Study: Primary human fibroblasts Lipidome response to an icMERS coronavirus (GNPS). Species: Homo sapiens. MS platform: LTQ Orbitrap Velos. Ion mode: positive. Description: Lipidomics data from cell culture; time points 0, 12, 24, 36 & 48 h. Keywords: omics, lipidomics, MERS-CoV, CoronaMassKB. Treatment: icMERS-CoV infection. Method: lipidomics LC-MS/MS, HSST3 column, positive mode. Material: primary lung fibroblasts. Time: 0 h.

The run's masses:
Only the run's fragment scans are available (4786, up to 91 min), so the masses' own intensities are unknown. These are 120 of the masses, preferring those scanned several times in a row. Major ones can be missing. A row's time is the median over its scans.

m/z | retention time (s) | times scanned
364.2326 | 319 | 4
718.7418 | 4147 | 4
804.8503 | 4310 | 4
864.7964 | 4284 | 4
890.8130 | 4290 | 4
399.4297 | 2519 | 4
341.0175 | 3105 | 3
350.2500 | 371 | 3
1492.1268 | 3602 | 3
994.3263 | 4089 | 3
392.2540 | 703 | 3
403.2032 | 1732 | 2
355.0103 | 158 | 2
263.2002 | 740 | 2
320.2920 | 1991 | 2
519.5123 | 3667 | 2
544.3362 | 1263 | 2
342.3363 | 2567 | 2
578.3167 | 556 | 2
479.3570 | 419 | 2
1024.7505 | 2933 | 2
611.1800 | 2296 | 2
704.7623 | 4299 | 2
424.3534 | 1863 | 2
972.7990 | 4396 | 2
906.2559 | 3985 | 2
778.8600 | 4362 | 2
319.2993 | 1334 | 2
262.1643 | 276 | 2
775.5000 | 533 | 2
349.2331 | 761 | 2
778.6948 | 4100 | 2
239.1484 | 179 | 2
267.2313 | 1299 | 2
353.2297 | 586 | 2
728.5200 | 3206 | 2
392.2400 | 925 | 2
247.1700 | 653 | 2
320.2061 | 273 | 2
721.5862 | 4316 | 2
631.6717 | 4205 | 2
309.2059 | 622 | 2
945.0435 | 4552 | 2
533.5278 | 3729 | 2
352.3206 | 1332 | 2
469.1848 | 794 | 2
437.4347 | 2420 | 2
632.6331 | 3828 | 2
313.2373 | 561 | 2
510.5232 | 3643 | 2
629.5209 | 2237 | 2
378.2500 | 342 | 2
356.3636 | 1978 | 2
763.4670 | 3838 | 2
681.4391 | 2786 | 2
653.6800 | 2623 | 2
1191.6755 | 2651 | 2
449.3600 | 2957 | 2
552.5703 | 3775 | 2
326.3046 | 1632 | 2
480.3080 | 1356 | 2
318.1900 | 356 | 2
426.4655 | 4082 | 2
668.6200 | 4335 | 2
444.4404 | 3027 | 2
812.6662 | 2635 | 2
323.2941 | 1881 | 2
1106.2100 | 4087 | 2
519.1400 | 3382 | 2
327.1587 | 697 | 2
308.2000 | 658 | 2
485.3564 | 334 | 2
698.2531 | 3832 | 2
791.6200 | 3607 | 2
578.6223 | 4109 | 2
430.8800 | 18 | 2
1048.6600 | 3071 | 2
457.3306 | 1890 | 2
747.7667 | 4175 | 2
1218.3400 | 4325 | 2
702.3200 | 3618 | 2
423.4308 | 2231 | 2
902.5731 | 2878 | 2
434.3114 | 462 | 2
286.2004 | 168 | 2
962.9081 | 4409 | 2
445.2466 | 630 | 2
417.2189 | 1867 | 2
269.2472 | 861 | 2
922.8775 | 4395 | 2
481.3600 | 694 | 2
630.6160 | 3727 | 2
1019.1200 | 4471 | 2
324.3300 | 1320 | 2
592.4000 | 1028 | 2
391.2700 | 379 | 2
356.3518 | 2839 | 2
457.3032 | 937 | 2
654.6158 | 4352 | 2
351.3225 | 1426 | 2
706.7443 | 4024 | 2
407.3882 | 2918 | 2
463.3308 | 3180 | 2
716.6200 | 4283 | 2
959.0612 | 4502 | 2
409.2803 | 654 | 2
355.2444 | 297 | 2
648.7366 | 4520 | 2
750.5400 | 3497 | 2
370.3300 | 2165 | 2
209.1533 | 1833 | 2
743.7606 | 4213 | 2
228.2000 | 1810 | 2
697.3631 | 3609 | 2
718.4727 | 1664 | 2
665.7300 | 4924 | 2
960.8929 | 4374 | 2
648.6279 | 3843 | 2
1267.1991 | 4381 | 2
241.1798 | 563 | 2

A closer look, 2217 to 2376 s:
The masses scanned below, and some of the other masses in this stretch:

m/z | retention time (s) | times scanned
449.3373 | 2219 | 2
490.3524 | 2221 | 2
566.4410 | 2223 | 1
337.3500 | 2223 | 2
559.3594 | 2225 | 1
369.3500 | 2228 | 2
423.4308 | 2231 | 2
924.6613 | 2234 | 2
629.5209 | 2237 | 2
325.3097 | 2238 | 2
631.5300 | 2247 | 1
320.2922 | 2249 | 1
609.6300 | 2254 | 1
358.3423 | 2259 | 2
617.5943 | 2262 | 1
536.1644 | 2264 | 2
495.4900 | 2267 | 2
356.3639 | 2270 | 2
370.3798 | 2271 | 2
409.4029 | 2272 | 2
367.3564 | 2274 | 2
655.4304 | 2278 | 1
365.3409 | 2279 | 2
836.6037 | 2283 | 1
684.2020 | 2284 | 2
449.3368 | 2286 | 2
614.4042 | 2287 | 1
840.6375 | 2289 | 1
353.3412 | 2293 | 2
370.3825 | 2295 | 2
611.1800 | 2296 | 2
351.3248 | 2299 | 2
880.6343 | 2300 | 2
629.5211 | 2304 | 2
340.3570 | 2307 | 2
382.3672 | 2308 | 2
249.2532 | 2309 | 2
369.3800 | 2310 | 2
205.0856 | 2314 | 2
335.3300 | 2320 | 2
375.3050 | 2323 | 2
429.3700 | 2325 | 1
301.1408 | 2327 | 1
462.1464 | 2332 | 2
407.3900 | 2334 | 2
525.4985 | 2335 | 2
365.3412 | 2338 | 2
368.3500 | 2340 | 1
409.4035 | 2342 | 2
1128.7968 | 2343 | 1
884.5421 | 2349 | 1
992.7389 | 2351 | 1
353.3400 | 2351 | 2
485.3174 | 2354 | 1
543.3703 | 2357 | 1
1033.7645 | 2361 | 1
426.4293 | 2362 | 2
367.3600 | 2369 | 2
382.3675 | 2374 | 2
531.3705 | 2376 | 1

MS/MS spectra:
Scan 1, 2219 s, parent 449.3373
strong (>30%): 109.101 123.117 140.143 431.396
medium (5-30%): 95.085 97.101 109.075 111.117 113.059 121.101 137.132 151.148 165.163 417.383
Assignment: Small ions: 165.163 C12H21+, 151.148 C11H19+, 140.143 C9H18N+, 137.132 C10H17+, 123.117 C9H15+, 121.101 C9H13+, 111.117 C8H15+, 109.101 C8H13+, 97.101 C7H13+, 95.085 C7H11+. Formula: undetermined. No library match.

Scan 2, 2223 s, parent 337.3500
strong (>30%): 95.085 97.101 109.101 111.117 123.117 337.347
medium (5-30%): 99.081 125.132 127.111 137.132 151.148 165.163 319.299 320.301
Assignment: Small ions: 125.132 C9H17+, 123.117 C9H15+, 111.117 C8H15+, 109.101 C8H13+, 97.101 C7H13+, 95.085 C7H11+. Formula: undetermined. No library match.

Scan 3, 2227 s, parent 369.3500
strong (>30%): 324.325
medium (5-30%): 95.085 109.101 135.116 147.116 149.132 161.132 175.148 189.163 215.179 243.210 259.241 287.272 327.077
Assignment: Ion formula C27H45+; adduct and structure open.

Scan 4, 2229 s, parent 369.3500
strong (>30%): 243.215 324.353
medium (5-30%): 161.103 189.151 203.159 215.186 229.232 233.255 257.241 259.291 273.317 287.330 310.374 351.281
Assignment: Ion formula C27H45+; adduct and structure open. A better scan would help confirm this.

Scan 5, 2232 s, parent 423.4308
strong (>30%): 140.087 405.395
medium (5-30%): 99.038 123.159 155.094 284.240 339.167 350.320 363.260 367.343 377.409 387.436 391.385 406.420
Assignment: Best ion formula, uncertain: C27H55N2O+. A better scan would help confirm this.

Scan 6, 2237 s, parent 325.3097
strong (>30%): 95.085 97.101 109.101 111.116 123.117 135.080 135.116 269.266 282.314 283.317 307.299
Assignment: A weak lead: FA 21:1, C21H40O2, [M+H]+. Estimated probability 0.59.
Peak assignments: 95.085 C7H11+; 97.101 C7H13+; 109.101 C8H13+; 111.116 C8H15+; 123.117 C9H15+; 135.116 C10H15+; 307.299 C21H39O+ (H2O lost)

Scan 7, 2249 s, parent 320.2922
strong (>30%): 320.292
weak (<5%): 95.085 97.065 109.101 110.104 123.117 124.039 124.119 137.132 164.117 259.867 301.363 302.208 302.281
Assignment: Losses from the precursor: H2O to 302.281. Small ions: 137.132 C10H17+, 123.117 C9H15+, 109.101 C8H13+, 95.085 C7H11+. Formula: undetermined. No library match.

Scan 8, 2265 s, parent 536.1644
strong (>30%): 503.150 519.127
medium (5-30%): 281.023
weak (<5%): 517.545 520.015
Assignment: Reads as siloxane background ion. A better scan would help confirm this. Estimated probability 0.93.

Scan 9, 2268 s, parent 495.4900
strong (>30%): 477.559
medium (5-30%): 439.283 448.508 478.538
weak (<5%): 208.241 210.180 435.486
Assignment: Ion formula C31H63N2O2+; adduct and structure open. A better scan would help confirm this. Much of the strong signal is not assigned to this ion.

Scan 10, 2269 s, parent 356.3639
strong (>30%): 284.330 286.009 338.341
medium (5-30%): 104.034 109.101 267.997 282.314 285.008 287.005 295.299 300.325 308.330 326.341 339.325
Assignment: Small ions: 109.101 C8H13+, 104.034 C3H6NO3+. Formula: undetermined. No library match.

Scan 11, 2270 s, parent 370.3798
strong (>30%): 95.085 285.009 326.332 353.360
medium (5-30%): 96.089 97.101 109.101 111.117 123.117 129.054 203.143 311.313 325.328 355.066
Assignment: Small ions: 123.117 C9H15+, 111.117 C8H15+, 109.101 C8H13+, 97.101 C7H13+, 95.085 C7H11+. Formula: undetermined. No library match.

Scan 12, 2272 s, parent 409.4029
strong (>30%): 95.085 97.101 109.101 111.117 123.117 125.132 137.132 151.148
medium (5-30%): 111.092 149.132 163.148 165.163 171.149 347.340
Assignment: Ion C27H53O2+, likely [M+H]+ of C27H52O2; structure open. Estimated probability 0.94.
Peak assignments: 95.085 C7H11+; 97.101 C7H13+; 109.101 C8H13+; 111.117 C8H15+; 123.117 C9H15+; 125.132 C9H17+; 137.132 C10H17+; 149.132 C11H17+; 151.148 C11H19+; 163.148 C12H19+; 165.163 C12H21+

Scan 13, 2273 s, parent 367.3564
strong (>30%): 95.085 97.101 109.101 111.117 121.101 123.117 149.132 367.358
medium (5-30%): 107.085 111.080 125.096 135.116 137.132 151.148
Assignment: Ion C24H47O2+, likely [M+H]+ of C24H46O2; structure open. Estimated probability 0.84.
Peak assignments: 95.085 C7H11+; 97.101 C7H13+; 107.085 C8H11+; 109.101 C8H13+; 111.080 C7H11O+; 111.117 C8H15+; 121.101 C9H13+; 123.117 C9H15+; 125.096 C8H13O+; 135.116 C10H15+; 137.132 C10H17+; 149.132 C11H17+; 151.148 C11H19+; 367.358 C24H47O2+ (precursor)

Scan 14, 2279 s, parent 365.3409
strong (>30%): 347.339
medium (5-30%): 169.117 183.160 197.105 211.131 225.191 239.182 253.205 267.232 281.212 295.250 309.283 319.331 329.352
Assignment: Ion formula C24H45O2+; adduct and structure open. A better scan would help confirm this. Much of the strong signal is not assigned to this ion.

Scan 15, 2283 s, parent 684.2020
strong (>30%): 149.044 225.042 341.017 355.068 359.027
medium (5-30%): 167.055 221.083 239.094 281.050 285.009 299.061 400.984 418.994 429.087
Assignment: Reads as siloxane background ion. Estimated probability 0.95.

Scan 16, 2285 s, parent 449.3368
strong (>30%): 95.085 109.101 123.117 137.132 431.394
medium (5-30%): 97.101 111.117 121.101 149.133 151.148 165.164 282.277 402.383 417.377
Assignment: Small ions: 165.164 C12H21+, 151.148 C11H19+, 149.133 C11H17+, 137.132 C10H17+, 123.117 C9H15+, 121.101 C9H13+, 111.117 C8H15+, 109.101 C8H13+, 97.101 C7H13+, 95.085 C7H11+. Candidate ion formulas, none certain: C26H45N2O4+ 0.33. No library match.

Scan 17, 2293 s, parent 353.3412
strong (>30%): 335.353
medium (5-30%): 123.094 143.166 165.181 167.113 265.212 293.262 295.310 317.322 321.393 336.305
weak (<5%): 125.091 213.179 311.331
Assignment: Ion formula C23H45O2+; adduct and structure open. A better scan would help confirm this.

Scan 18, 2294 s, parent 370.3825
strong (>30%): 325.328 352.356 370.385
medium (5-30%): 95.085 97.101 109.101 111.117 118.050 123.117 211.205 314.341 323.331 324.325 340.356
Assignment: Small ions: 123.117 C9H15+, 118.050 C4H8NO3+, 111.117 C8H15+, 109.101 C8H13+, 97.101 C7H13+, 95.085 C7H11+. Formula: undetermined. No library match.

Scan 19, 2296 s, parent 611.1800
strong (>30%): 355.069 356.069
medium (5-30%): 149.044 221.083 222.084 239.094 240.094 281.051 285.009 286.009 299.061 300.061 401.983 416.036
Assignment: Reads as siloxane background ion. Estimated probability 0.95.

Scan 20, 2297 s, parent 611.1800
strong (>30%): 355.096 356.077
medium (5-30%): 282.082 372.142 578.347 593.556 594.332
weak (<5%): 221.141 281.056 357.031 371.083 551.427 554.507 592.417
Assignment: Reads as siloxane background ion. A better scan would help confirm this. Estimated probability 0.93.

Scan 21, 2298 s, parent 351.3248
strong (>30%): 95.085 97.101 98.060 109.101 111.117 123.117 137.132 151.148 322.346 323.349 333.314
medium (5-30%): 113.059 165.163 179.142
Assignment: Ion formula C23H43O2+; adduct and structure open. A better scan would help confirm this. Estimated probability 0.96.
Peak assignments: 95.085 C7H11+; 97.101 C7H13+; 109.101 C8H13+; 111.117 C8H15+; 113.059 C6H9O2+; 123.117 C9H15+; 137.132 C10H17+; 151.148 C11H19+; 165.163 C12H21+ (C11H22O2 lost); 179.142 C12H19O+ (C11H24O lost); 333.314 C23H41O+ (H2O lost)

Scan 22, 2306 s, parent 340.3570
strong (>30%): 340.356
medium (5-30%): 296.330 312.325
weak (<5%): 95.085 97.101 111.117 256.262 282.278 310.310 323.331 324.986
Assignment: Ion formula C22H46NO+; adduct and structure open. Estimated probability 0.98.
Peak assignments: 95.085 C7H11+; 97.101 C7H13+; 111.117 C8H15+; 256.262 C16H34NO+ (C6H12 lost); 282.278 C18H36NO+ (C4H10 lost); 296.330 C20H42N+ (C2H4O lost); 310.310 C20H40NO+ (C2H6 lost); 312.325 C20H42NO+ (C2H4 lost); 323.331 C22H43O+ (NH3 lost); 340.356 C22H46NO+ (precursor)

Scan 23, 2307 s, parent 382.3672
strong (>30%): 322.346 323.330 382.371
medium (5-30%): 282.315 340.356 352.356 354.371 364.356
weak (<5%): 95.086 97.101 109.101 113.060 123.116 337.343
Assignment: Ion C24H48NO2+, likely [M+H]+ of C24H47NO2; structure open. Estimated probability 0.94.
Peak assignments: 282.315 C19H40N+ (C5H8O2 lost); 322.346 C22H44N+ (C2H4O2 lost); 323.330 C22H43O+ (C2H5NO lost); 340.356 C22H46NO+ (C2H2O lost); 352.356 C23H46NO+ (CH2O lost); 354.371 C23H48NO+ (CO lost); 364.356 C24H46NO+ (H2O lost); 382.371 C24H48NO2+ (precursor)

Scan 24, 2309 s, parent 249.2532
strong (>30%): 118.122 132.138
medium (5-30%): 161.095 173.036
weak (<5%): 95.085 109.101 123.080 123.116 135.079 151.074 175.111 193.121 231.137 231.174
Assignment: Small ions: 132.138 C7H18NO+, 118.122 C6H16NO+. Formula: undetermined. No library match.

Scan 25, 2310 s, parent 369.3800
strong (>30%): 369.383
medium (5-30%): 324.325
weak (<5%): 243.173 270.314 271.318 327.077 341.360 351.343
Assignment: Candidate ion formulas, none certain: C23H49N2O+ 0.11. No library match.

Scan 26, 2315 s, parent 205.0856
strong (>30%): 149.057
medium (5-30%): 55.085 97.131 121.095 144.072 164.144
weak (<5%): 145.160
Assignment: Ion formula C12H13O3+; adduct and structure open. A better scan would help confirm this. Much of the strong signal is not assigned to this ion.

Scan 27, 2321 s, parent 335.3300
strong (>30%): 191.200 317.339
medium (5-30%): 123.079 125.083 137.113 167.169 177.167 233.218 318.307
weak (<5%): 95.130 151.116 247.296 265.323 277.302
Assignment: Ion formula C23H43O+; adduct and structure open. A better scan would help confirm this. Much of the strong signal is not assigned to this ion.

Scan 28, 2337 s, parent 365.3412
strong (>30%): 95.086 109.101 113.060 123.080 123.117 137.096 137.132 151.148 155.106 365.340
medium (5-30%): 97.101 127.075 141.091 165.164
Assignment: Ion C24H45O2+, likely [M+H]+ of C24H44O2; structure open. Estimated probability 0.94.
Peak assignments: 95.086 C7H11+; 97.101 C7H13+; 109.101 C8H13+; 113.060 C6H9O2+; 123.080 C8H11O+; 123.117 C9H15+; 127.075 C7H11O2+; 137.096 C9H13O+; 137.132 C10H17+; 141.091 C8H13O2+; 151.148 C11H19+; 155.106 C9H15O2+; 165.164 C12H21+; 365.340 C24H45O2+ (precursor)

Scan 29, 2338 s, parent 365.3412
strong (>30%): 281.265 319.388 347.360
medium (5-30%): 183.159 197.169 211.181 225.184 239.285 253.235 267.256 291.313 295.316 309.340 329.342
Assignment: Ion formula C24H45O2+; adduct and structure open. A better scan would help confirm this. Much of the strong signal is not assigned to this ion.

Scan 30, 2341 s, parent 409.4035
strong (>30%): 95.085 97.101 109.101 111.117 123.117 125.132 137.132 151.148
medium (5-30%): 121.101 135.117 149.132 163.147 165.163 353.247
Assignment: Ion C27H53O2+, likely [M+H]+ of C27H52O2; structure open. Estimated probability 0.94.
Peak assignments: 95.085 C7H11+; 97.101 C7H13+; 109.101 C8H13+; 111.117 C8H15+; 121.101 C9H13+; 123.117 C9H15+; 125.132 C9H17+; 135.117 C10H15+; 137.132 C10H17+; 149.132 C11H17+; 151.148 C11H19+; 163.147 C12H19+; 165.163 C12H21+

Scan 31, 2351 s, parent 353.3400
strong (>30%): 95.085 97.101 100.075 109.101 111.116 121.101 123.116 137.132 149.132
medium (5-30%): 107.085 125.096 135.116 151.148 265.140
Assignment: Ion C23H45O2+, likely [M+H]+ of C23H44O2; structure open. Estimated probability 0.87.
Peak assignments: 95.085 C7H11+; 97.101 C7H13+; 107.085 C8H11+; 109.101 C8H13+; 111.116 C8H15+; 121.101 C9H13+; 123.116 C9H15+; 125.096 C8H13O+; 135.116 C10H15+; 137.132 C10H17+; 149.132 C11H17+; 151.148 C11H19+

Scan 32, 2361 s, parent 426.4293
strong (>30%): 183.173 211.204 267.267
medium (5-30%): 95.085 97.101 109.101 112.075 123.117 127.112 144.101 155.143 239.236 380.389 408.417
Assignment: Ion formula C27H56NO2+; adduct and structure open. Estimated probability 0.97.
Peak assignments: 95.085 C7H11+; 97.101 C7H13+; 109.101 C8H13+; 112.075 C6H10NO+; 123.117 C9H15+; 127.112 C8H15O+; 144.101 C7H14NO2+; 155.143 C10H19O+; 183.173 C12H23O+; 211.204 C14H27O+; 239.236 C16H31O+ (C11H25NO lost); 267.267 C18H35O+ (C9H21NO lost); 380.389 C25H50NO+ (C2H6O lost); 408.417 C27H54NO+ (H2O lost)

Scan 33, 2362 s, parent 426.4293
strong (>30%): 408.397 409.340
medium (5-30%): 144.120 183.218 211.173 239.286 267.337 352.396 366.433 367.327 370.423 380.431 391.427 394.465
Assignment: Ion formula C27H56NO2+; adduct and structure open. A better scan would help confirm this.

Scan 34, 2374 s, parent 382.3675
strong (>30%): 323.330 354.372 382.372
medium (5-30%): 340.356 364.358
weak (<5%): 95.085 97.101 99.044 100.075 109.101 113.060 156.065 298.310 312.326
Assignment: Ion C24H48NO2+, likely [M+H]+ of C24H47NO2; structure open. Estimated probability 0.94.
Peak assignments: 323.330 C22H43O+ (C2H5NO lost); 340.356 C22H46NO+ (C2H2O lost); 354.372 C23H48NO+ (CO lost); 364.358 C24H46NO+ (H2O lost)

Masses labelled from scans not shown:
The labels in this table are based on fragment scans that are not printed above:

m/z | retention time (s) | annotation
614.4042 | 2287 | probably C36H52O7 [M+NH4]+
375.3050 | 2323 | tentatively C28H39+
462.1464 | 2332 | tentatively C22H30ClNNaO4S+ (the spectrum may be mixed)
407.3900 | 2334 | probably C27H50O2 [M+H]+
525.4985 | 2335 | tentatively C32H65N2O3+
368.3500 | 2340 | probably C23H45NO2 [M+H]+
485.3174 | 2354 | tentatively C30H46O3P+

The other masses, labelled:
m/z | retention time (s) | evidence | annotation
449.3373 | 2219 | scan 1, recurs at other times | unlabelled (perhaps background, or a peak's tail)
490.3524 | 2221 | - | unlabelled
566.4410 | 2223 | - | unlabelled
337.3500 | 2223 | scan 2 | unlabelled
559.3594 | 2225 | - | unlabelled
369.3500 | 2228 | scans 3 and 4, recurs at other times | probably C27H45+ (perhaps background, or a peak's tail)
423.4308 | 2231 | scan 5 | tentatively C27H55N2O+
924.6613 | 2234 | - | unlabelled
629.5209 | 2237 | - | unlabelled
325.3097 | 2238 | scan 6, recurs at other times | tentatively FA 21:1, C21H40O2 [M+H]+ (perhaps background, or a peak's tail)
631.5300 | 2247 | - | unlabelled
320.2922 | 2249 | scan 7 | unlabelled
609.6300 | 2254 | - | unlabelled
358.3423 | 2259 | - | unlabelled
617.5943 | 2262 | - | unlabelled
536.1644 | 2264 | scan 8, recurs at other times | probably a siloxane background ion (perhaps background, or a peak's tail)
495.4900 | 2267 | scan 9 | probably C31H63N2O2+ (the spectrum may be mixed)
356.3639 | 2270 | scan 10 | unlabelled
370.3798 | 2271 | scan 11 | unlabelled
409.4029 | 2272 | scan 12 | probably C27H52O2 [M+H]+
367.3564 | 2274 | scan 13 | probably C24H46O2 [M+H]+
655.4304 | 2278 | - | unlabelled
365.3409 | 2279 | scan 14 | probably C24H45O2+ (the spectrum may be mixed)
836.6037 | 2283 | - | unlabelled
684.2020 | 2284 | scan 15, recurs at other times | probably a siloxane background ion (perhaps background, or a peak's tail)
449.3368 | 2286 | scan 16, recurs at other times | unlabelled (perhaps background, or a peak's tail)
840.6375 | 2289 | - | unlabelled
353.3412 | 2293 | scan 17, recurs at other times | probably C23H45O2+ (perhaps background, or a peak's tail)
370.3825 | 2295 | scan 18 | unlabelled
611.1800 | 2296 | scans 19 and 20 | probably a siloxane background ion
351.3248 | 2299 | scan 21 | probably C23H43O2+
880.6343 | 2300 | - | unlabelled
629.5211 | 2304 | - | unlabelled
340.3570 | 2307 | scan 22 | C22H46NO+
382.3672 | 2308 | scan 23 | probably C24H47NO2 [M+H]+
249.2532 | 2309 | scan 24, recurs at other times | unlabelled (perhaps background, or a peak's tail)
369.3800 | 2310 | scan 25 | unlabelled
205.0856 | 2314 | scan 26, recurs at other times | probably C12H13O3+ (the spectrum may be mixed) (perhaps background, or a peak's tail)
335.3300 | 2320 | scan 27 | probably C23H43O+ (the spectrum may be mixed)
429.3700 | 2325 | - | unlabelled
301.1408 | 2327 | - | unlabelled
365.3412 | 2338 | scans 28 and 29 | probably C24H44O2 [M+H]+
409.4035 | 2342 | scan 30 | probably C27H52O2 [M+H]+
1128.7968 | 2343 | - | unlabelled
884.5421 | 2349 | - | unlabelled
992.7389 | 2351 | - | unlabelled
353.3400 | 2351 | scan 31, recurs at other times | probably C23H44O2 [M+H]+ (perhaps background, or a peak's tail)
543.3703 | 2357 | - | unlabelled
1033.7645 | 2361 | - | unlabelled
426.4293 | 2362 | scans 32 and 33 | C27H56NO2+
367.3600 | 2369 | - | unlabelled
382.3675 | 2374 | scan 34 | probably C24H47NO2 [M+H]+
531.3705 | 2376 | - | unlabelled